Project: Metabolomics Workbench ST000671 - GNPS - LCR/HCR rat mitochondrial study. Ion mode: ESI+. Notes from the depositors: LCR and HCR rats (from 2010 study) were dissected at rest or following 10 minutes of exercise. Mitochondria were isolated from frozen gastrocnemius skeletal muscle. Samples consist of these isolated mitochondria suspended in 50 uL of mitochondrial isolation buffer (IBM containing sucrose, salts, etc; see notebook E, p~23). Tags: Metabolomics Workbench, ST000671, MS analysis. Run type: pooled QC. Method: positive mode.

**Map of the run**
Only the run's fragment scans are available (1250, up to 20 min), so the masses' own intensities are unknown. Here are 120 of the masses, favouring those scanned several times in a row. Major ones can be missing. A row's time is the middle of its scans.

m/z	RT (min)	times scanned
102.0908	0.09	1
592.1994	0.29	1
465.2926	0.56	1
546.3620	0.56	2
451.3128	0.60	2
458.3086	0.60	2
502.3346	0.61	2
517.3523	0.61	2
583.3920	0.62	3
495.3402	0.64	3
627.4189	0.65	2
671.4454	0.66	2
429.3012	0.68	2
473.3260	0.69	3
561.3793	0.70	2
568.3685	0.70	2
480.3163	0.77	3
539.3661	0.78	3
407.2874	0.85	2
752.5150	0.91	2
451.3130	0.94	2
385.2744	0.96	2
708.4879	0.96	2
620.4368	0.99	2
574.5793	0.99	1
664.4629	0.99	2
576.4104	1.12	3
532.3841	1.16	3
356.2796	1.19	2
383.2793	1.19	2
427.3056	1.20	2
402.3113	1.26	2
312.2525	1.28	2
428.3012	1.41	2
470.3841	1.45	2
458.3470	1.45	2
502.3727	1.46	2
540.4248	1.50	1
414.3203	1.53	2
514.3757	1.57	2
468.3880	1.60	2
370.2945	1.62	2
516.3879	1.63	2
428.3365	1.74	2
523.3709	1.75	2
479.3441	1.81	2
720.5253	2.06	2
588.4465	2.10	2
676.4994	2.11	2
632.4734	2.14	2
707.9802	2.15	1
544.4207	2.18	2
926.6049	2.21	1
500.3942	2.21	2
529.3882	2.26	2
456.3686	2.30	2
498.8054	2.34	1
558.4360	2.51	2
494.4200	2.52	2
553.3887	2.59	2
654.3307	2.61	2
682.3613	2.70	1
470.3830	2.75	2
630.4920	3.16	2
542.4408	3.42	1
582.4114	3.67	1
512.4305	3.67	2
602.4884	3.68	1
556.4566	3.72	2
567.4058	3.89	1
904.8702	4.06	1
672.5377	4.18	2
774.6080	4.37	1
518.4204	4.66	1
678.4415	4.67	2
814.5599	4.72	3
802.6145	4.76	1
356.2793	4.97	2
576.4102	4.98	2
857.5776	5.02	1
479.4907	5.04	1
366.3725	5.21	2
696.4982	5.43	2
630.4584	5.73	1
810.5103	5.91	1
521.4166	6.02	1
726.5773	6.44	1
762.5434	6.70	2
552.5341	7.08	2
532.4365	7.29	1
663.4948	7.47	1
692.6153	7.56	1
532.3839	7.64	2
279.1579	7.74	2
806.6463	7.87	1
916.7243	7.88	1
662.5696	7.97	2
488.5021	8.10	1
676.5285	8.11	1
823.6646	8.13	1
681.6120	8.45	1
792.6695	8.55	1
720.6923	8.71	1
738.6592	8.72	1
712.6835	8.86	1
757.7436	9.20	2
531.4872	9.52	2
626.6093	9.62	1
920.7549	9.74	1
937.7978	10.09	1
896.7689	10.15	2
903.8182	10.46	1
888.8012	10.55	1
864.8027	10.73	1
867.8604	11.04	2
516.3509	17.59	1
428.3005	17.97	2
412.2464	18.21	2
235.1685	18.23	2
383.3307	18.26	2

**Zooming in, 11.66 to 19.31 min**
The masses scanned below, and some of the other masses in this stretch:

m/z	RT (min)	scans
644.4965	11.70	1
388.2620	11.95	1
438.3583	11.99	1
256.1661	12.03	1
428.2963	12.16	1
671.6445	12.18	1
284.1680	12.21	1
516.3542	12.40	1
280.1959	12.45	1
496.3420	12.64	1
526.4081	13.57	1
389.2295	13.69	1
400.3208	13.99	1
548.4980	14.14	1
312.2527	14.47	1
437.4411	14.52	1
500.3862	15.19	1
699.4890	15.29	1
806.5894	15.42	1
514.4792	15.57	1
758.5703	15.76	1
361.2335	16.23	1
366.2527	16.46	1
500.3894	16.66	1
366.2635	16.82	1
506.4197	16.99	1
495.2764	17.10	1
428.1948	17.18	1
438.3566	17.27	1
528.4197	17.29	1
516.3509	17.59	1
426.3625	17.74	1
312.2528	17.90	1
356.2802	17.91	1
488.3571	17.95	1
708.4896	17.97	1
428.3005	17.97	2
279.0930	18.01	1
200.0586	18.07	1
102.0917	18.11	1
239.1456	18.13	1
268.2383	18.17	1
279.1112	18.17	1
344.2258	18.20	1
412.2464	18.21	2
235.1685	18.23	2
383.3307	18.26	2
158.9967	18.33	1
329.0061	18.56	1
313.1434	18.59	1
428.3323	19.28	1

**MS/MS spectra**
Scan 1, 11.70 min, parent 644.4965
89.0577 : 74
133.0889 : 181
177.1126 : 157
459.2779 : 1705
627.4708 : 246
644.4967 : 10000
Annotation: Tentatively CCCCCCCCCCCCOCCOCCOCCOCCOCCOCCOCCOCCOCCOCCO or a related isomer (C32H66O11, [M+NH4]+). Confidence 0.51. Class: Organooxygen compounds.
Peaks: m/z 177.1126 C8H17O4+; m/z 459.2779 C20H43O11+; m/z 627.4708 C32H67O11+; m/z 644.4967 C32H70NO11+ precursor
Chance of each structure for C32H66O11 [M+NH4]+: CCCCCCCCCCCCOCCOCCOCCOCCOCCOCCOCCOCCOCCOCCO, p=35%; CCCCCCCCCCC(C)OCCOCCOCCOCCOCCOCCOCCOCCOCCOCCO (in silico), p=3%; not listed, p=62%

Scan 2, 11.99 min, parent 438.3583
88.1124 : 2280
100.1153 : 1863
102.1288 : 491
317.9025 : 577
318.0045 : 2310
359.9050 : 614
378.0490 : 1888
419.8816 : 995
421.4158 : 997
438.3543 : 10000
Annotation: Fragments with one fitting formula: 102.1288 C6H16N+, 88.1124 C5H14N+. No confident formula. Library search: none.

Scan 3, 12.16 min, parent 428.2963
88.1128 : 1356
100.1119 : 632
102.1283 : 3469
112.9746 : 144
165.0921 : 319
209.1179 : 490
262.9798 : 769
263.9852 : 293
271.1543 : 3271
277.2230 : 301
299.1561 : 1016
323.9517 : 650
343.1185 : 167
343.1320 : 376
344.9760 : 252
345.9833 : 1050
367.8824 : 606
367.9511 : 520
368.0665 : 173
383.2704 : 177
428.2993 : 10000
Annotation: Fragments with one fitting formula: 165.0921 C10H13O2+, 102.1283 C6H16N+, 100.1119 C6H14N+, 88.1128 C5H14N+. No confident formula. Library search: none.

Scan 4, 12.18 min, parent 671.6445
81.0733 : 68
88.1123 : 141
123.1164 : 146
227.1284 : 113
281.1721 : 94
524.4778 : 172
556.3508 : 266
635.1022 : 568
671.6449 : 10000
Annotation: Fragments with one fitting formula: 123.1164 C9H15+, 88.1123 C5H14N+. No confident formula. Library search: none.

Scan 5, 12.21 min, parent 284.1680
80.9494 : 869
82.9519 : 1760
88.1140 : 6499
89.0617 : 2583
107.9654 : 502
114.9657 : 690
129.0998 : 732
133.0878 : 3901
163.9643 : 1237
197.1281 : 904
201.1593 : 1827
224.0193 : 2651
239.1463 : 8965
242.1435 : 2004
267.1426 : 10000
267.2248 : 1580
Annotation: Precursor loses NH3 to 267.1426, CH3NO to 239.1463. No confident formula. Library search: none.

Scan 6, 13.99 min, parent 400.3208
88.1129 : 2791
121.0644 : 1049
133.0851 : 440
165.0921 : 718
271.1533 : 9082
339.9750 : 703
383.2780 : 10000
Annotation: Fragments with one fitting formula: 165.0921 C10H13O2+, 88.1129 C5H14N+. No confident formula. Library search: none.

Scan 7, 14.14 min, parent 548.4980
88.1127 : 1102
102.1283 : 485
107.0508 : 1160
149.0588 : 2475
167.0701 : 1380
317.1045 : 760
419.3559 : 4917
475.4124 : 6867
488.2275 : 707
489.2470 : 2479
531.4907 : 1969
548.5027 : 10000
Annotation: Fragments with one fitting formula: 102.1283 C6H16N+, 88.1127 C5H14N+. No confident formula. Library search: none.

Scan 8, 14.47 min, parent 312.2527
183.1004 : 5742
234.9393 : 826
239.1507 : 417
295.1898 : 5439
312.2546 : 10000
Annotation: Ion formula probably C18H34NO3+.

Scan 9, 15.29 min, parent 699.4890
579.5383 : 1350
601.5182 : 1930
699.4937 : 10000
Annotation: C37H73NaO8P+; most likely C37H73O8P as [M+Na]+. No structure assigned. Confidence 0.80. Class: Glycerophospholipids.
Peaks: m/z 601.5182 C37H70NaO4+; m/z 699.4937 C37H73NaO8P+ precursor

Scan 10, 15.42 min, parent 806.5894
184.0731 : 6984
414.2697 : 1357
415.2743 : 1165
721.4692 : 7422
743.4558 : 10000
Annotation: Ion formula probably C43H85NO10P+.

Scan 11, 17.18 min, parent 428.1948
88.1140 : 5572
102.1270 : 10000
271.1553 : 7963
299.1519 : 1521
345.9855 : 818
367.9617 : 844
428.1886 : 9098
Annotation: Precursor loses C5H7NO3 to 299.1519. Fragments with one fitting formula: 102.1270 C6H16N+. No confident formula. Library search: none.

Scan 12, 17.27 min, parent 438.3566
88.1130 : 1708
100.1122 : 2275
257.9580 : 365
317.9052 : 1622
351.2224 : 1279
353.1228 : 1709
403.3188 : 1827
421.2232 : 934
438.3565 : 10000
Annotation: Precursor loses H2O + NH3 to 403.3188. Fragments with one fitting formula: 100.1122 C6H14N+, 88.1130 C5H14N+. No confident formula. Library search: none.

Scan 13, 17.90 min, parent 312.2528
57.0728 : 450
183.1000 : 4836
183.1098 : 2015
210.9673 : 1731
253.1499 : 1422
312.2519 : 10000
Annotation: Ion formula probably C18H34NO3+. A better scan would help confirm this.

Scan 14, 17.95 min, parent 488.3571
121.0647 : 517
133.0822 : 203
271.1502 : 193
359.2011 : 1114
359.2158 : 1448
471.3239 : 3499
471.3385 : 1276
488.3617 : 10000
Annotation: Composition C26H50NO7+; not identified further. A better scan would help confirm this.

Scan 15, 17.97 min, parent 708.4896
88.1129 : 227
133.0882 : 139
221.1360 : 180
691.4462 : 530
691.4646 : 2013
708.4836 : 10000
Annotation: Precursor loses NH3 to 691.4646. Fragments with one fitting formula: 88.1129 C5H14N+. No confident formula. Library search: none.

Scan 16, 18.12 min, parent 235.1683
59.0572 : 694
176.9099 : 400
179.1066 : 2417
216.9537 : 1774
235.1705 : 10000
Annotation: C15H23O2+; most likely C15H22O2 as [M+H]+. No structure assigned.

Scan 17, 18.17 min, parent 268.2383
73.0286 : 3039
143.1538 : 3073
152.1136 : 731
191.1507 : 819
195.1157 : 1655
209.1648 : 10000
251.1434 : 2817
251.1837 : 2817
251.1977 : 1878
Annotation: Precursor loses C3H9N to 209.1648. Fragments with one fitting formula: 143.1538 C8H19N2+. No confident formula. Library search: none.

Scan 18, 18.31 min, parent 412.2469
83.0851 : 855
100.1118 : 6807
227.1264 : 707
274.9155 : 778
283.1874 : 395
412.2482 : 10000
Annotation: Ion formula probably C25H34NO4+. A better scan would help confirm this. Confidence 0.75.
Peaks: m/z 83.0851 C6H11+; m/z 100.1118 C6H14N+; m/z 412.2482 C25H34NO4+ precursor

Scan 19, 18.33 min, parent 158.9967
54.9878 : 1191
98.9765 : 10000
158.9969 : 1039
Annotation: Likely inorganic or metal-containing ion. Confidence 0.80.

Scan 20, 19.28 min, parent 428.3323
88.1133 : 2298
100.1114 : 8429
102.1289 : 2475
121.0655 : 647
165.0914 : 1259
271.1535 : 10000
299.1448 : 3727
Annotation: Fragments with one fitting formula: 121.0655 C8H9O+, 100.1114 C6H14N+. No confident formula. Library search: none.

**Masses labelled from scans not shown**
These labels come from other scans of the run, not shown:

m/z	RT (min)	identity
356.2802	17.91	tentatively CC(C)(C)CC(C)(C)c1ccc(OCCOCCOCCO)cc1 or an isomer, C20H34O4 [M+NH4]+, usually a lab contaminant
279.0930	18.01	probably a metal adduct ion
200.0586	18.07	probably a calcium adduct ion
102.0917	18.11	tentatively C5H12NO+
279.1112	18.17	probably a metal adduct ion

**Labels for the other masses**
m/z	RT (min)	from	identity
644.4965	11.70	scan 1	tentatively CCCCCCCCCCCCOCCOCCOCCOCCOCCOCCOCCOCCOCCOCCO or an isomer, C32H66O11 [M+NH4]+, usually a lab contaminant
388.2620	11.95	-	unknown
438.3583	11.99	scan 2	unknown
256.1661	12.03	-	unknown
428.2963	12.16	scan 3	unknown
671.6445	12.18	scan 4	unknown
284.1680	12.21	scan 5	unknown
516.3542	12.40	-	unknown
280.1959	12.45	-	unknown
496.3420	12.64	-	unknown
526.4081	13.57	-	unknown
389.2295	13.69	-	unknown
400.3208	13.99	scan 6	unknown
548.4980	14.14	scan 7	unknown
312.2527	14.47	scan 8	tentatively C18H34NO3+
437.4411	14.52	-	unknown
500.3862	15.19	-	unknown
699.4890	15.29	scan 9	probably C37H73O8P [M+Na]+
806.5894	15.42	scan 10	tentatively C43H85NO10P+
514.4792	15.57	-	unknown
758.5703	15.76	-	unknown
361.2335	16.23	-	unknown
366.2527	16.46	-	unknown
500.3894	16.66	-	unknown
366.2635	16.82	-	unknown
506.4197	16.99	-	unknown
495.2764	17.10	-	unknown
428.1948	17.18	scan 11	unknown
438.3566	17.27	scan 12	unknown
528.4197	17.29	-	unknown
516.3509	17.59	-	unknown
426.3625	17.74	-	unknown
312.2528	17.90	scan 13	tentatively C18H34NO3+
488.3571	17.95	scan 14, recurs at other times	probably C26H50NO7+ (perhaps background, or a peak's tail)
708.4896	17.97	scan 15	unknown
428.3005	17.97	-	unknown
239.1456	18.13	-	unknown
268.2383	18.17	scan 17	unknown
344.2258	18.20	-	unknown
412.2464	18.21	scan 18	tentatively C25H34NO4+
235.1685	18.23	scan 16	probably C15H22O2 [M+H]+
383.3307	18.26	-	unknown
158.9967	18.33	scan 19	probably an inorganic or metal-containing ion
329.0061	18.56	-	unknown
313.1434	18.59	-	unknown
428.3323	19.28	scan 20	unknown